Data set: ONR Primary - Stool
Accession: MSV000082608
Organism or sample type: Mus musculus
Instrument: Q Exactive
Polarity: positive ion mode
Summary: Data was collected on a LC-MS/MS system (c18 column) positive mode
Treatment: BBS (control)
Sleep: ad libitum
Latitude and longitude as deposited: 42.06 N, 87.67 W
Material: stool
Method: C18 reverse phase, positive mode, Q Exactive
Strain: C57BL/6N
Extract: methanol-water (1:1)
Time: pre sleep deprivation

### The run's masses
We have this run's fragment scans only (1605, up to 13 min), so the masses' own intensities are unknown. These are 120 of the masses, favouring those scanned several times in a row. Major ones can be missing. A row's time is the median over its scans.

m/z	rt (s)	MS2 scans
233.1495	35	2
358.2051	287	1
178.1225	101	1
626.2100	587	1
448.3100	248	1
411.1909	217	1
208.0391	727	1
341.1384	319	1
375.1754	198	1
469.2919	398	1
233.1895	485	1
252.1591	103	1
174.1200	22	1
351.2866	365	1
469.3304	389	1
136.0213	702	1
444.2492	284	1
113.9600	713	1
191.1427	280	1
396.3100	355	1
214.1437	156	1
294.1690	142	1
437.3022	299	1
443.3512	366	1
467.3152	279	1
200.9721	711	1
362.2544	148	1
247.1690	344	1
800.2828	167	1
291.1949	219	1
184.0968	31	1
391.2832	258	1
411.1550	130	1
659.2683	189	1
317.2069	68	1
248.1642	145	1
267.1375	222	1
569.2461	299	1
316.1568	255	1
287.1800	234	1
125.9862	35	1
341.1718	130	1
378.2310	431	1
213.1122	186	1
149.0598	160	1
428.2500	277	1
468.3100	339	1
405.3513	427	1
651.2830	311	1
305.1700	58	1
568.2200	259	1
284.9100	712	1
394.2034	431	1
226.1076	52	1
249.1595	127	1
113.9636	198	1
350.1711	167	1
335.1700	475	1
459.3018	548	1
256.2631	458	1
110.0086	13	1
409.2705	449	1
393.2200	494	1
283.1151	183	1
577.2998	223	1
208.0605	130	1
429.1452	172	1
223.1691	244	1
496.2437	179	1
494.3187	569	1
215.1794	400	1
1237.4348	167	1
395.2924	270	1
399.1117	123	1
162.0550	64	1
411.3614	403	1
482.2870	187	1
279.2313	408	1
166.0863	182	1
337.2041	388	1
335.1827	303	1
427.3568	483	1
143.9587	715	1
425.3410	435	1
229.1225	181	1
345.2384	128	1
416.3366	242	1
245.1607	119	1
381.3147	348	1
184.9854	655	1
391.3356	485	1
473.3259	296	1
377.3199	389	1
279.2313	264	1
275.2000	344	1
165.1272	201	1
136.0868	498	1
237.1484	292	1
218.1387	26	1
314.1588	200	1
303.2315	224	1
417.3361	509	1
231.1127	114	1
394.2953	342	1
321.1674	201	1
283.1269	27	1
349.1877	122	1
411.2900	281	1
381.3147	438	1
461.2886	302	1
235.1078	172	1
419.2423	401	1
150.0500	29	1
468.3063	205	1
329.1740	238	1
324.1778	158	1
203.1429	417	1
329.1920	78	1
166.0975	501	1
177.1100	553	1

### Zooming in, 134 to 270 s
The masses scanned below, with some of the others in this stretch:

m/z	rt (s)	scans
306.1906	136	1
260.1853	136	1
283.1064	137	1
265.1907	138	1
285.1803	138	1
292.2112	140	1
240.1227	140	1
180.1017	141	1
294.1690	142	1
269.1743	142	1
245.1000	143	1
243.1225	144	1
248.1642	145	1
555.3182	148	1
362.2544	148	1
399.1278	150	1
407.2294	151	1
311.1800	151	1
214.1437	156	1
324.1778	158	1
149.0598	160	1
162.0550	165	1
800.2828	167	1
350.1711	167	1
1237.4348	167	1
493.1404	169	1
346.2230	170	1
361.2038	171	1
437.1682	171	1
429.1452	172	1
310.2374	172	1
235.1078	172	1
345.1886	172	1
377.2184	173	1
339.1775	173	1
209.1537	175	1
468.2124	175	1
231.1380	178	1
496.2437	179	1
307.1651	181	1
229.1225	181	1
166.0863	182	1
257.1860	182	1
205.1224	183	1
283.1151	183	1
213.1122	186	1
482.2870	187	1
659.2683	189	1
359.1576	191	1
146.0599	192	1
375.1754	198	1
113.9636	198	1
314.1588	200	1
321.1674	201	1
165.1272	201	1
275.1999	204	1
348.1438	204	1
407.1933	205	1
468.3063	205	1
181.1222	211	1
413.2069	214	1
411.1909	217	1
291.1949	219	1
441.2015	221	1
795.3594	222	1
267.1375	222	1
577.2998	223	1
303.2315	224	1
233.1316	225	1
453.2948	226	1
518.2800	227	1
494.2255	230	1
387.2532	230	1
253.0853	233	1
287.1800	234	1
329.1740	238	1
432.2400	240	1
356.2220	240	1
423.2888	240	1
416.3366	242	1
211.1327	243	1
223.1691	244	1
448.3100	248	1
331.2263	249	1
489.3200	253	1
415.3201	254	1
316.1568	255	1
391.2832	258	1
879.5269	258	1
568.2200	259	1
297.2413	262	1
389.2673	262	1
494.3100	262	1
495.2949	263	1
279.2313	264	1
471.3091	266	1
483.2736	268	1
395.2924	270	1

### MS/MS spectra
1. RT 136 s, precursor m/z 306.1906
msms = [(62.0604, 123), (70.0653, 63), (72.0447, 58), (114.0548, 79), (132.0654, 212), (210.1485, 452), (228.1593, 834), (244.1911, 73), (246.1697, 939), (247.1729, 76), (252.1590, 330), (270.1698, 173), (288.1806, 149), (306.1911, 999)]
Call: C14H28NO6+; most likely C14H27NO6 as [M+H]+. No structure assigned. Estimated probability 0.99.
Annotated peaks: m/z 62.0604 C2H8NO+; m/z 70.0653 C4H8N+; m/z 72.0447 C3H6NO+; m/z 114.0548 C5H8NO2+; m/z 132.0654 C5H10NO3+; m/z 210.1485 C12H20NO2+; m/z 228.1593 C12H22NO3+; m/z 244.1911 C13H26NO3+; m/z 246.1697 C12H24NO4+; m/z 252.1590 C14H22NO3+; m/z 270.1698 C14H24NO4+; m/z 288.1806 C14H26NO5+; m/z 306.1911 C14H28NO6+ precursor

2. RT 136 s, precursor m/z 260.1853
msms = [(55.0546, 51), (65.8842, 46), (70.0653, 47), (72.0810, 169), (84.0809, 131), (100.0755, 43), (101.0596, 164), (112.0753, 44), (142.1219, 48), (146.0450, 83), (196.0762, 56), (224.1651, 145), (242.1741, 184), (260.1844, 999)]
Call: The ion is C13H26NO4+. Estimated probability 1.00.
Annotated peaks: m/z 55.0546 C4H7+; m/z 70.0653 C4H8N+; m/z 72.0810 C4H10N+; m/z 84.0809 C5H10N+; m/z 100.0755 C5H10NO+; m/z 101.0596 C5H9O2+; m/z 112.0753 C6H10NO+; m/z 142.1219 C8H16NO+; m/z 146.0450 C5H8NO4+; m/z 224.1651 C13H22NO2+; m/z 242.1741 C13H24NO3+; m/z 260.1844 C13H26NO4+ precursor

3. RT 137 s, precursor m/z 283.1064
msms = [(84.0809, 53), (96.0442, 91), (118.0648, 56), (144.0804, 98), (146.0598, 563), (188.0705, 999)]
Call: The ion is C16H15N2O3+. Estimated probability 0.94.
Chance of each structure for C16H15N2O3 [M]+: O=C(O)C(Cc1c[nH]c2ccccc12)[n+]1cccc(O)c1 (in silico), p=23%; not listed, p=77%
Annotated peaks: m/z 96.0442 C5H6NO+; m/z 118.0648 C8H8N+; m/z 144.0804 C10H10N+; m/z 146.0598 C9H8NO+; m/z 188.0705 C11H10NO2+

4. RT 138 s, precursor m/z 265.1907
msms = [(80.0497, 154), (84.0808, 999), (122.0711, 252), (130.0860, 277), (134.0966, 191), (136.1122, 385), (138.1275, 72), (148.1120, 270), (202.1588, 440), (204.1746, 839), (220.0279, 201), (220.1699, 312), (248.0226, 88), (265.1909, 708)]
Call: Best ion formula, uncertain: C15H25N2O2+. Estimated probability 0.79. Class: Carboxylic acids and derivatives.
Annotated peaks: m/z 80.0497 C5H6N+; m/z 84.0808 C5H10N+; m/z 130.0860 C6H12NO2+; m/z 134.0966 C9H12N+; m/z 136.1122 C9H14N+; m/z 138.1275 C9H16N+; m/z 148.1120 C10H14N+; m/z 202.1588 C14H20N+; m/z 204.1746 C14H22N+; m/z 220.1699 C14H22NO+; m/z 265.1909 C15H25N2O2+ precursor

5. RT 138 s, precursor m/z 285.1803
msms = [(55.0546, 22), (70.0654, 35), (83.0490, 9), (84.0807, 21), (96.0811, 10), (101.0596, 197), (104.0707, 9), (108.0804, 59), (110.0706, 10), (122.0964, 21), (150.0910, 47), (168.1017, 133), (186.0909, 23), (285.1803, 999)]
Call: Best ion formula, uncertain: C14H25N2O4+. Estimated probability 0.58.
Chance of each structure for C14H24N2O4 [M+H]+: O=C(O)CCCCN=CCCC=NCCCCC(=O)O (in silico), p=13%; not listed, p=87%
Annotated peaks: m/z 55.0546 C4H7+; m/z 70.0654 C4H8N+; m/z 83.0490 C5H7O+; m/z 84.0807 C5H10N+; m/z 96.0811 C6H10N+; m/z 101.0596 C5H9O2+; m/z 104.0707 C4H10NO2+; m/z 108.0804 C7H10N+; m/z 122.0964 C8H12N+; m/z 150.0910 C9H12NO+; m/z 168.1017 C9H14NO2+; m/z 186.0909 C12H12NO+; m/z 285.1803 C14H25N2O4+ precursor

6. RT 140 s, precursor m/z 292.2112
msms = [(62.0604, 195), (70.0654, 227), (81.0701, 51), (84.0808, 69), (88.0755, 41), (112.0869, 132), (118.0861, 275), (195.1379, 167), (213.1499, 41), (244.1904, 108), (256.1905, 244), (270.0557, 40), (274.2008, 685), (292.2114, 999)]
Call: C14H30NO5+; most likely C14H29NO5 as [M+H]+. No structure assigned. Estimated probability 0.90.
Annotated peaks: m/z 62.0604 C2H8NO+; m/z 70.0654 C4H8N+; m/z 81.0701 C6H9+; m/z 84.0808 C5H10N+; m/z 88.0755 C4H10NO+; m/z 118.0861 C5H12NO2+; m/z 195.1379 C12H19O2+; m/z 244.1904 C13H26NO3+; m/z 256.1905 C14H26NO3+; m/z 274.2008 C14H28NO4+; m/z 292.2114 C14H30NO5+ precursor

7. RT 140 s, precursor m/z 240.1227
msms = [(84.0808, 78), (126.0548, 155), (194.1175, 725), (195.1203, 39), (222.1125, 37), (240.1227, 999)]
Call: C12H18NO4+; most likely C12H17NO4 as [M+H]+. No structure assigned. Estimated probability 1.00. Class: Carboxylic acids and derivatives.
Annotated peaks: m/z 84.0808 C5H10N+; m/z 126.0548 C6H8NO2+; m/z 194.1175 C11H16NO2+; m/z 222.1125 C12H16NO3+; m/z 240.1227 C12H18NO4+ precursor

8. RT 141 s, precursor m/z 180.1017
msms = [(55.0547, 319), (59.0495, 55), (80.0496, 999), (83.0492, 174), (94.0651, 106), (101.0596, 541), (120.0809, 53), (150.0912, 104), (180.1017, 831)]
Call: The ion is C10H14NO2+. Estimated probability 1.00.
Chance of each structure for C10H14NO2 [M]+: carboxybutylpyridinium, O=C(O)CCCC[n+]1ccccc1, p=29%; not listed, p=71%
Annotated peaks: m/z 55.0547 C4H7+; m/z 59.0495 C3H7O+; m/z 80.0496 C5H6N+; m/z 83.0492 C5H7O+; m/z 94.0651 C6H8N+; m/z 101.0596 C5H9O2+; m/z 120.0809 C8H10N+; m/z 150.0912 C9H12NO+; m/z 180.1017 C10H14NO2+ precursor

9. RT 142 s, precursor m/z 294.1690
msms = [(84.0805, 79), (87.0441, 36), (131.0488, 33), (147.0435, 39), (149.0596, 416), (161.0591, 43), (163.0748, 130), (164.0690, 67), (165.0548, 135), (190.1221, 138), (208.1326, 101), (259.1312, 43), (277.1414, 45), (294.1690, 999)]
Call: Best ion formula, uncertain: C16H24NO4+. Estimated probability 0.72.
Annotated peaks: m/z 84.0805 C5H10N+; m/z 87.0441 C4H7O2+; m/z 131.0488 C9H7O+; m/z 147.0435 C9H7O2+; m/z 149.0596 C9H9O2+; m/z 161.0591 C10H9O2+; m/z 163.0748 C10H11O2+; m/z 165.0548 C9H9O3+; m/z 190.1221 C12H16NO+; m/z 208.1326 C12H18NO2+; m/z 294.1690 C16H24NO4+ precursor

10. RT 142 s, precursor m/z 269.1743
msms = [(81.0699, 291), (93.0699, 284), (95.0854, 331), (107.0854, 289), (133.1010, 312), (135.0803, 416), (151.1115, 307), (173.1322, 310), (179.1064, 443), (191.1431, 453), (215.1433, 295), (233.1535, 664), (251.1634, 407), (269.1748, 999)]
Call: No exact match. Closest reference: FA 18:2;O3 ([M+H-H2O]+ 311.2217), shifted by -42.0470 (-C3H6). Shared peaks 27, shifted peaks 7. Ion formula C15H25O4+. The link is tentative.
Annotated peaks: m/z 81.0699 C6H9+; m/z 93.0699 C7H9+; m/z 95.0854 C7H11+; m/z 107.0854 C8H11+; m/z 133.1010 C10H13+; m/z 135.0803 C9H11O+; m/z 151.1115 C10H15O+; m/z 173.1322 C13H17+; m/z 215.1433 C15H19O+; m/z 233.1535 C15H21O2+; m/z 251.1634 C15H23O3+; m/z 269.1748 C15H25O4+ precursor

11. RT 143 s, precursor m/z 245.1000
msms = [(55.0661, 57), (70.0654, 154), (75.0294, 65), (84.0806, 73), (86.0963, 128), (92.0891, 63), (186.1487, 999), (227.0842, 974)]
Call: Fragments with one fitting formula: 86.0963 C5H12N+, 84.0806 C5H10N+, 70.0654 C4H8N+. Possible markers: 70.0654 (proline immonium). Formula: undetermined. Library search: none.

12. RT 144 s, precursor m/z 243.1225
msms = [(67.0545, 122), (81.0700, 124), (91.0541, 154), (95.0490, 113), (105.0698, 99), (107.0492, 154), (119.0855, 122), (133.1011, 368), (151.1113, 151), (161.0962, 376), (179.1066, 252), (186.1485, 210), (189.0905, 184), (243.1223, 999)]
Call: C12H19O5+ fits the precursor's mass; [M+H]+ of C12H18O5. Structure not assigned.
Annotated peaks: m/z 67.0545 C5H7+; m/z 81.0700 C6H9+; m/z 91.0541 C7H7+; m/z 95.0490 C6H7O+; m/z 105.0698 C8H9+; m/z 107.0492 C7H7O+; m/z 119.0855 C9H11+; m/z 133.1011 C10H13+; m/z 151.1113 C10H15O+; m/z 161.0962 C11H13O+; m/z 179.1066 C11H15O2+; m/z 189.0905 C12H13O2+; m/z 243.1223 C12H19O5+ precursor

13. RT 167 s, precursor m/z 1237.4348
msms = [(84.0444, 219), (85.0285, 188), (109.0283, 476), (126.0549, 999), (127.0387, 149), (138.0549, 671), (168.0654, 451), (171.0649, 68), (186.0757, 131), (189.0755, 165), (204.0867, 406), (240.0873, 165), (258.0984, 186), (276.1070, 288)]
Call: Fragments with one fitting formula: 168.0654 C8H10NO3+, 138.0549 C7H8NO2+, 127.0387 C6H7O3+, 126.0549 C6H8NO2+, 109.0283 C6H5O2+, 85.0285 C4H5O2+, 84.0444 C4H6NO+. Possible markers: 84.0444 (glutamate or glutamine fragment). Formula: undetermined. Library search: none.

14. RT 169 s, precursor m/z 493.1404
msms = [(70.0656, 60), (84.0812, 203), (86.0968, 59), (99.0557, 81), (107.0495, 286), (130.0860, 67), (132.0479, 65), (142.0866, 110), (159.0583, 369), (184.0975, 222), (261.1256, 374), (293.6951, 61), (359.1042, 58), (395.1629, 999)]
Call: C19H30N2O9PS+; most likely C19H29N2O9PS as [M+H]+. No structure assigned. Estimated probability 0.88. Class: Carboxylic acids and derivatives.
Chance of each structure for C19H29N2O9PS [M+H]+: CC(C)(COP(=O)(O)O)C(O)C(=O)NCCC(=O)NCCSC(=O)Cc1ccc(O)cc1 (in silico), p=19%; not listed, p=81%
Annotated peaks: m/z 70.0656 C4H8N+; m/z 84.0812 C5H10N+; m/z 86.0968 C5H12N+; m/z 99.0557 C4H7N2O+; m/z 107.0495 C7H7O+; m/z 130.0860 C6H12NO2+; m/z 132.0479 C5H10NOS+; m/z 142.0866 C7H12NO2+; m/z 159.0583 C6H11N2OS+; m/z 184.0975 C9H14NO3+; m/z 359.1042 C11H24N2O7PS+; m/z 395.1629 C19H27N2O5S+

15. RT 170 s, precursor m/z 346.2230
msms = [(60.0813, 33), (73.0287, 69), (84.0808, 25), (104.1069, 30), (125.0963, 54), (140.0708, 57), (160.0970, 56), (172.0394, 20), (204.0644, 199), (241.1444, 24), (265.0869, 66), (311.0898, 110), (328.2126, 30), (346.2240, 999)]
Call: Best ion formula, uncertain: C17H32NO6+. This scan alone may not settle the call.

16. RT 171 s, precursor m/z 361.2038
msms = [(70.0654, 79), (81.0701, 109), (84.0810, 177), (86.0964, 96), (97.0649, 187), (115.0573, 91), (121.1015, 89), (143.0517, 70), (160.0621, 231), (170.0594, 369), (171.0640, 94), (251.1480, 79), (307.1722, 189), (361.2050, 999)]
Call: Precursor loses 3 H2O to 307.1722. Fragments with one fitting formula: 121.1015 C9H13+, 97.0649 C6H9O+, 86.0964 C5H12N+, 84.0810 C5H10N+, 81.0701 C6H9+, 70.0654 C4H8N+. Possible markers: 86.0964 (leucine or isoleucine immonium), 84.0810 (lysine or pipecolate immonium), 70.0654 (proline immonium). Formula: undetermined. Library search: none.

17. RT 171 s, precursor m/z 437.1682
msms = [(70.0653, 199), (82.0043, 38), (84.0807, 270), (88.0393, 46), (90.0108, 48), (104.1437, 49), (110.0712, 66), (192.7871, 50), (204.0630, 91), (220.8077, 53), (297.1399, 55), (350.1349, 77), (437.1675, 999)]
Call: Best ion formula, uncertain: C22H26N2NaO6+. This scan alone may not settle the call. Estimated probability 0.69.
Annotated peaks: m/z 70.0653 C4H8N+; m/z 82.0043 C4H2O2+•; m/z 84.0807 C5H10N+; m/z 88.0393 C3H6NO2+; m/z 204.0630 C9H11NNaO3+; m/z 350.1349 C19H21NNaO4+; m/z 437.1675 C22H26N2NaO6+ precursor

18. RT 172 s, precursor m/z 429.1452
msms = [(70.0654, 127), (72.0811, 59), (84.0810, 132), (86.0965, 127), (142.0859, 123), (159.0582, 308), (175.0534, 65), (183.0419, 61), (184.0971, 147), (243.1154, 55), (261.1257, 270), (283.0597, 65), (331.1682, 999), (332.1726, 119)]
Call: C15H30N2O8PS+; most likely C15H29N2O8PS as [M+H]+. No structure assigned. Estimated probability 0.95. Class: Carboxylic acids and derivatives.
Chance of each structure for C15H29N2O8PS [M+H]+: butanoyl-4'-phosphopantetheine, CCCC(=O)SCCNC(=O)CCNC(=O)C(O)C(C)(C)COP(=O)(O)O, p=48%; not listed, p=52%
Annotated peaks: m/z 70.0654 C4H8N+; m/z 72.0811 C4H10N+; m/z 84.0810 C5H10N+; m/z 86.0965 C5H12N+; m/z 142.0859 C7H12NO2+; m/z 159.0582 C6H11N2OS+; m/z 183.0419 C5H12O5P+; m/z 184.0971 C9H14NO3+; m/z 331.1682 C15H27N2O4S+

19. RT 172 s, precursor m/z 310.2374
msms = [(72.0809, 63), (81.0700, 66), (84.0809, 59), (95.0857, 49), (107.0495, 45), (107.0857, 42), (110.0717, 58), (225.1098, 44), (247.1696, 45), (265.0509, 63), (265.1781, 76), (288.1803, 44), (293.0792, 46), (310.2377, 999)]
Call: Best ion formula, uncertain: C18H32NO3+. Estimated probability 0.77.
Annotated peaks: m/z 72.0809 C4H10N+; m/z 81.0700 C6H9+; m/z 84.0809 C5H10N+; m/z 95.0857 C7H11+; m/z 107.0495 C7H7O+; m/z 107.0857 C8H11+; m/z 247.1696 C16H23O2+; m/z 310.2377 C18H32NO3+ precursor

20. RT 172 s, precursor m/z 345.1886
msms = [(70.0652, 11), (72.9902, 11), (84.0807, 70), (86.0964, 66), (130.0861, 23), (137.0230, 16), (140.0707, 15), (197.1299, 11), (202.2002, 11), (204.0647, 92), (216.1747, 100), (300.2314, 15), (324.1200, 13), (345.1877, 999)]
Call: Fragments with one fitting formula: 140.0707 C7H10NO2+, 130.0861 C6H12NO2+, 86.0964 C5H12N+, 84.0807 C5H10N+, 70.0652 C4H8N+. Possible markers: 86.0964 (leucine or isoleucine immonium), 84.0807 (lysine or pipecolate immonium). Formula: undetermined. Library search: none.

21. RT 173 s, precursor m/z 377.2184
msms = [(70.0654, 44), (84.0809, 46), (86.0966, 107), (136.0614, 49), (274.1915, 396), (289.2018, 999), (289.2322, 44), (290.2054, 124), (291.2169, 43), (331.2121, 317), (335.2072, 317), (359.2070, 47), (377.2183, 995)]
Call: Precursor loses C2H2O to 335.2072, CH2O2 to 331.2121. Candidate ion formulas, none certain: C19H29N4O4+, score 0.56. If right, neutral C19H28N4O4, [M+H]+. Assuming C19H29N4O4+: fragment formulas: 359.2070 C19H27N4O3+, 335.2072 C17H27N4O3+, 331.2121 C18H27N4O2+, 291.2169 C16H27N4O+, 289.2018 C16H25N4O+, 274.1915 C16H24N3O+, 136.0614 C4H10NO4+, 86.0966 C5H12N+, 84.0809 C5H10N+, 70.0654 C4H8N+. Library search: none.

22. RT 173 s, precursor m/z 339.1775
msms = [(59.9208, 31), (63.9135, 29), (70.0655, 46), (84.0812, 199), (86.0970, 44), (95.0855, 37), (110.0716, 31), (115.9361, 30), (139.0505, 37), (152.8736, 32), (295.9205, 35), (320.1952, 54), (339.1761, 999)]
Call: Fragments with one fitting formula: 139.0505 C6H7N2O2+, 95.0855 C7H11+, 86.0970 C5H12N+, 84.0812 C5H10N+, 70.0655 C4H8N+. Possible markers: 86.0970 (leucine or isoleucine immonium), 84.0812 (lysine or pipecolate immonium), 70.0655 (proline immonium). Candidate ion formulas, none certain: C14H23N6O4+, score 0.26. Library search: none.

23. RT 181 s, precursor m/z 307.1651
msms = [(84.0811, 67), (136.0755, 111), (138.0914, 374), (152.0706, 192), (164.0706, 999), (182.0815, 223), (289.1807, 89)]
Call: Best ion formula, uncertain: C16H23N2O4+. Estimated probability 0.72.
Annotated peaks: m/z 84.0811 C5H10N+; m/z 136.0755 C8H10NO+; m/z 138.0914 C8H12NO+; m/z 152.0706 C8H10NO2+; m/z 164.0706 C9H10NO2+; m/z 182.0815 C9H12NO3+

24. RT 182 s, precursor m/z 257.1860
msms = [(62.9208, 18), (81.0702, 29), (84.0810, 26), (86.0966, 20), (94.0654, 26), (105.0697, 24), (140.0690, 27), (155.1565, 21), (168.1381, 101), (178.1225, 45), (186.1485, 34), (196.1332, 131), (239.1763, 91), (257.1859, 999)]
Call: The ion is C13H25N2O3+. Estimated probability 0.99.
Annotated peaks: m/z 81.0702 C6H9+; m/z 84.0810 C5H10N+; m/z 86.0966 C5H12N+; m/z 94.0654 C6H8N+; m/z 105.0697 C8H9+; m/z 168.1381 C10H18NO+; m/z 178.1225 C11H16NO+; m/z 186.1485 C10H20NO2+; m/z 196.1332 C11H18NO2+; m/z 239.1763 C13H23N2O2+; m/z 257.1859 C13H25N2O3+ precursor

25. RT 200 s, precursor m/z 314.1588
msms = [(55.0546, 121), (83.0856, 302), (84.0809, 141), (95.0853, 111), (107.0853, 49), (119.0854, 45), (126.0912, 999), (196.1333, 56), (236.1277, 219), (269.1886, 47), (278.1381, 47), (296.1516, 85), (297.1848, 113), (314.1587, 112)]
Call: The ion is C15H24NO6+. Estimated probability 0.97. Class: Carboxylic acids and derivatives.
Annotated peaks: m/z 55.0546 C4H7+; m/z 83.0856 C6H11+; m/z 84.0809 C5H10N+; m/z 95.0853 C7H11+; m/z 107.0853 C8H11+; m/z 119.0854 C9H11+; m/z 126.0912 C7H12NO+; m/z 196.1333 C11H18NO2+; m/z 236.1277 C13H18NO3+; m/z 278.1381 C15H20NO4+; m/z 314.1587 C15H24NO6+ precursor

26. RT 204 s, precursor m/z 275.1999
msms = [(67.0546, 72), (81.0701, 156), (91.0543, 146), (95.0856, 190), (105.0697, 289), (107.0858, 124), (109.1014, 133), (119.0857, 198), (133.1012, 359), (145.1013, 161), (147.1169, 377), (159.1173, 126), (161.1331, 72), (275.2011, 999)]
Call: C18H28O3, seen as [M+H-H2O]+: FA 18:4;O. Belongs to fatty acid.
Annotated peaks: m/z 67.0546 C5H7+; m/z 81.0701 C6H9+; m/z 91.0543 C7H7+; m/z 95.0856 C7H11+; m/z 105.0697 C8H9+; m/z 107.0858 C8H11+; m/z 109.1014 C8H13+; m/z 119.0857 C9H11+; m/z 133.1012 C10H13+; m/z 145.1013 C11H13+; m/z 147.1169 C11H15+; m/z 159.1173 C12H15+; m/z 161.1331 C12H17+; m/z 275.2011 C18H27O2+ precursor

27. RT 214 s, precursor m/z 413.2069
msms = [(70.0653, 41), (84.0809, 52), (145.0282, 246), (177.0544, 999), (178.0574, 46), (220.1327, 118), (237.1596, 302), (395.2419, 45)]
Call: C23H29N2O5+; most likely C23H28N2O5 as [M+H]+. No structure assigned. Estimated probability 0.91. Class: Cinnamic acids and derivatives.
Chance of each structure for C23H28N2O5 [M+H]+: COc1cc(C=CC(=O)NCCCCNC(=O)CCc2ccc(O)cc2)ccc1O (in silico), p=16%; COc1cc(C=CC(=O)N(CCCCN)C(=O)CCc2ccc(O)cc2)ccc1O (in silico), p=4%; not listed, p=80%
Annotated peaks: m/z 70.0653 C4H8N+; m/z 84.0809 C5H10N+; m/z 145.0282 C9H5O2+; m/z 177.0544 C10H9O3+; m/z 220.1327 C13H18NO2+; m/z 237.1596 C13H21N2O2+

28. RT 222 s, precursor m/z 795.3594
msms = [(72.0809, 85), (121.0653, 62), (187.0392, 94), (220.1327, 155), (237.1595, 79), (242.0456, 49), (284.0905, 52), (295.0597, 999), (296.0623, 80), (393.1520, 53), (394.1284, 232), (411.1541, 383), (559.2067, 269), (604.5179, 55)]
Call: Fragments with one fitting formula: 121.0653 C8H9O+, 72.0809 C4H10N+. Formula: undetermined. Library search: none.

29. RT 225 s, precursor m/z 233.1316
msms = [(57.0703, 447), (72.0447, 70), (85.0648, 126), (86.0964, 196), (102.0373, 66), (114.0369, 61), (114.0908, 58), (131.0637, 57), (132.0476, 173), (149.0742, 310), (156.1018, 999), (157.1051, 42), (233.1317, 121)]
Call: C10H21N2O2S+; most likely C10H20N2O2S as [M+H]+. No structure assigned. Estimated probability 0.99. Class: Carboxylic acids and derivatives.
Chance of each structure for C10H20N2O2S [M+H]+: CCC(C)C(=O)NCCC(=O)NCCS (in silico), p=15%; not listed, p=85%
Annotated peaks: m/z 57.0703 C4H9+; m/z 72.0447 C3H6NO+; m/z 85.0648 C5H9O+; m/z 86.0964 C5H12N+; m/z 102.0373 C4H8NS+; m/z 114.0369 C5H8NS+; m/z 114.0908 C6H12NO+; m/z 131.0637 C5H11N2S+; m/z 132.0476 C5H10NOS+; m/z 149.0742 C5H13N2OS+; m/z 156.1018 C8H14NO2+; m/z 233.1317 C10H21N2O2S+ precursor

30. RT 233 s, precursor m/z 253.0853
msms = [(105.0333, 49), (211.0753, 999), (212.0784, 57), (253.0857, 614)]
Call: The ion is C16H13O3+. Estimated probability 0.99.
Annotated peaks: m/z 105.0333 C7H5O+; m/z 211.0753 C14H11O2+; m/z 253.0857 C16H13O3+ precursor

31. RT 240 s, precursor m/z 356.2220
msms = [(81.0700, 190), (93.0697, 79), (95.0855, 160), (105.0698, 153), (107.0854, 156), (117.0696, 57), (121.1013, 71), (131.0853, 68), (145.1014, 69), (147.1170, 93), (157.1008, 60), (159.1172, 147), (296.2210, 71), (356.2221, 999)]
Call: Best ion formula, uncertain: C22H30NO3+. Estimated probability 0.53.
Annotated peaks: m/z 81.0700 C6H9+; m/z 93.0697 C7H9+; m/z 95.0855 C7H11+; m/z 105.0698 C8H9+; m/z 107.0854 C8H11+; m/z 117.0696 C9H9+; m/z 121.1013 C9H13+; m/z 131.0853 C10H11+; m/z 145.1014 C11H13+; m/z 147.1170 C11H15+; m/z 157.1008 C12H13+; m/z 159.1172 C12H15+; m/z 356.2221 C22H30NO3+ precursor

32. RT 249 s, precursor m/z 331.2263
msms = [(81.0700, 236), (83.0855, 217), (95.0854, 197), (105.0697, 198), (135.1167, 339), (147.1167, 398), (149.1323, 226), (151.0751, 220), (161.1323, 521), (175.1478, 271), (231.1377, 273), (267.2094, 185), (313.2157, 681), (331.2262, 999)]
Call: Level 3: related to the [M+H-2H2O]+ ion of Muricholic acid, CC(CCC(=O)O)C1CCC2C3C(O)C(O)C4CC(O)CCC4(C)C3CCC12C, with -C3H6 (-42.0470 Da). 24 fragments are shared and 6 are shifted. Ion formula C21H31O3+. The link is tentative.
Annotated peaks: m/z 81.0700 C6H9+; m/z 83.0855 C6H11+; m/z 95.0854 C7H11+; m/z 105.0697 C8H9+; m/z 135.1167 C10H15+; m/z 147.1167 C11H15+; m/z 149.1323 C11H17+; m/z 151.0751 C9H11O2+; m/z 161.1323 C12H17+; m/z 175.1478 C13H19+; m/z 313.2157 C21H29O2+; m/z 331.2262 C21H31O3+ precursor

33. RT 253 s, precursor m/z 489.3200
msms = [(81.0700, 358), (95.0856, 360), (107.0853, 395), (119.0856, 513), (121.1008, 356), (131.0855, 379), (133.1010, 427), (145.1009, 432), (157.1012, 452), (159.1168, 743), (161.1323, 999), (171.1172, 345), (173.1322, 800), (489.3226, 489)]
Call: The ion is C29H45O6+. Estimated probability 1.00. Class: Prenol lipids.
Annotated peaks: m/z 81.0700 C6H9+; m/z 95.0856 C7H11+; m/z 107.0853 C8H11+; m/z 119.0856 C9H11+; m/z 121.1008 C9H13+; m/z 131.0855 C10H11+; m/z 133.1010 C10H13+; m/z 145.1009 C11H13+; m/z 157.1012 C12H13+; m/z 159.1168 C12H15+; m/z 161.1323 C12H17+; m/z 171.1172 C13H15+; m/z 173.1322 C13H17+; m/z 489.3226 C29H45O6+ precursor

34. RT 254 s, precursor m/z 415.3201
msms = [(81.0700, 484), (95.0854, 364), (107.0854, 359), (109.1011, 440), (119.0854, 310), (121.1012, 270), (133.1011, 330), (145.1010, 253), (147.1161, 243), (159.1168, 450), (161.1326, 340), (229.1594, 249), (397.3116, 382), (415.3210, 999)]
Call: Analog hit: cholestan-6-oxo-3,5-diol (LMST01010126) | CC(C)CCCC(C)C1CCC2C3CC(=O)C4(O)CC(O)CCC4(C)C3CCC12C | [M+H-H2O]+ | delta +13.9793 | +O -H2. 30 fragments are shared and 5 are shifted. That gives C27H43O3+. The link is tentative.
Annotated peaks: m/z 81.0700 C6H9+; m/z 95.0854 C7H11+; m/z 107.0854 C8H11+; m/z 109.1011 C8H13+; m/z 119.0854 C9H11+; m/z 121.1012 C9H13+; m/z 133.1011 C10H13+; m/z 145.1010 C11H13+; m/z 147.1161 C11H15+; m/z 159.1168 C12H15+; m/z 161.1326 C12H17+; m/z 397.3116 C27H41O2+; m/z 415.3210 C27H43O3+ precursor

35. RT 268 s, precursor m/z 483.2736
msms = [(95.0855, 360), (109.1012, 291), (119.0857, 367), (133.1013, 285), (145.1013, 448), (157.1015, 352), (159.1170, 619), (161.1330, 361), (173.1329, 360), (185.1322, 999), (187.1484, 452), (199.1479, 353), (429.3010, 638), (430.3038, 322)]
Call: The ion is C29H39O6+. Estimated probability 0.91.
Annotated peaks: m/z 95.0855 C7H11+; m/z 109.1012 C8H13+; m/z 119.0857 C9H11+; m/z 133.1013 C10H13+; m/z 145.1013 C11H13+; m/z 157.1015 C12H13+; m/z 159.1170 C12H15+; m/z 161.1330 C12H17+; m/z 173.1329 C13H17+; m/z 185.1322 C14H17+; m/z 187.1484 C14H19+; m/z 199.1479 C15H19+

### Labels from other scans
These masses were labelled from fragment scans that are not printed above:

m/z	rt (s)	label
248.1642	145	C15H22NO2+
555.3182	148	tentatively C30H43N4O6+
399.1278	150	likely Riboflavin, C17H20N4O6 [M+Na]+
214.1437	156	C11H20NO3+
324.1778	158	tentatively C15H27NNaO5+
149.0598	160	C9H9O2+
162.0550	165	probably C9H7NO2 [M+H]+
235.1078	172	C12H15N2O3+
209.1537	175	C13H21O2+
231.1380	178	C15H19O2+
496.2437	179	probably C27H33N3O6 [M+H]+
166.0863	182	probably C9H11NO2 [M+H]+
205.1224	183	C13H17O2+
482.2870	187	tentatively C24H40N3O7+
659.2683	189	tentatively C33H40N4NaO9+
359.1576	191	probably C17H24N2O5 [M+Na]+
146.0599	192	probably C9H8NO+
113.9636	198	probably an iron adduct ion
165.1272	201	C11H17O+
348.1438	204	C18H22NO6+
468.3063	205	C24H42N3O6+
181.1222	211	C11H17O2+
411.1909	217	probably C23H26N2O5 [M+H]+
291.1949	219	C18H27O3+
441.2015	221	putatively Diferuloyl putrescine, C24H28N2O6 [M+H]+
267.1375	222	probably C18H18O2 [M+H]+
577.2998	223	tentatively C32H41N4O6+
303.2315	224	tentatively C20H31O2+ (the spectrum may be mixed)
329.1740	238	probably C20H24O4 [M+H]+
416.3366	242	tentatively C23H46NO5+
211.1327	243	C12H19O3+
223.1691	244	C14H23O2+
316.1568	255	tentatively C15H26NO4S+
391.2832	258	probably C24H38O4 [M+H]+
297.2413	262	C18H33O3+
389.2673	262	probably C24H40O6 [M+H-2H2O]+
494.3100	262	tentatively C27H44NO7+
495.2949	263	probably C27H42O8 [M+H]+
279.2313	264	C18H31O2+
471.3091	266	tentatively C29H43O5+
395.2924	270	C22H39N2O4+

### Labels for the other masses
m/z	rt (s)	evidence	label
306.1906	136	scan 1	probably C14H27NO6 [M+H]+
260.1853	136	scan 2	C13H26NO4+
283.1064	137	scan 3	C16H15N2O3+
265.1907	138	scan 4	tentatively C15H25N2O2+
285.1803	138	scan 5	tentatively C14H25N2O4+
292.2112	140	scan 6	probably C14H29NO5 [M+H]+
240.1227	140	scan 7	probably C12H17NO4 [M+H]+
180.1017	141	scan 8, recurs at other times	C10H14NO2+ (perhaps background, or a peak's tail)
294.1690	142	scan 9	tentatively C16H24NO4+
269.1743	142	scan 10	C15H25O4+
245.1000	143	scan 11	unknown
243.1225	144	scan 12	probably C12H18O5 [M+H]+
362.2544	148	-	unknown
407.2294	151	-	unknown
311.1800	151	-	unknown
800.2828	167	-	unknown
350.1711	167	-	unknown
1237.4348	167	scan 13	unknown
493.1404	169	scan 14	probably C19H29N2O9PS [M+H]+
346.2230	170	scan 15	tentatively C17H32NO6+
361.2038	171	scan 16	unknown
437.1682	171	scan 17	tentatively C22H26N2NaO6+
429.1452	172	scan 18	probably C15H29N2O8PS [M+H]+
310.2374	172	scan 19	tentatively C18H32NO3+
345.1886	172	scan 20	unknown
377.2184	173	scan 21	unknown
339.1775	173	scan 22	unknown
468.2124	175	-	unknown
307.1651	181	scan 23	tentatively C16H23N2O4+
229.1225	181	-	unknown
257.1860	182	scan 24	C13H25N2O3+
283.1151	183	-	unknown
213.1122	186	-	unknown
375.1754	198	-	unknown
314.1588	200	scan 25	C15H24NO6+
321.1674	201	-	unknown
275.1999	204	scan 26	putatively FA 18:4;O, C18H28O3 [M+H-H2O]+
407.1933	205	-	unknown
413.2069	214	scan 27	probably C23H28N2O5 [M+H]+
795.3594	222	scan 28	unknown
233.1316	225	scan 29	probably C10H20N2O2S [M+H]+
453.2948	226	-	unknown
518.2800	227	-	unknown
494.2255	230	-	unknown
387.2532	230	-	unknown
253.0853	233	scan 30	C16H13O3+
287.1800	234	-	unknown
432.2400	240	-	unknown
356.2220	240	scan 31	tentatively C22H30NO3+
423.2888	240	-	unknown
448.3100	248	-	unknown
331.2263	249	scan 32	C21H31O3+
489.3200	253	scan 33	C29H45O6+
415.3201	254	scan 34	C27H43O3+
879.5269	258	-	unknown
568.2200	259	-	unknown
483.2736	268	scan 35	C29H39O6+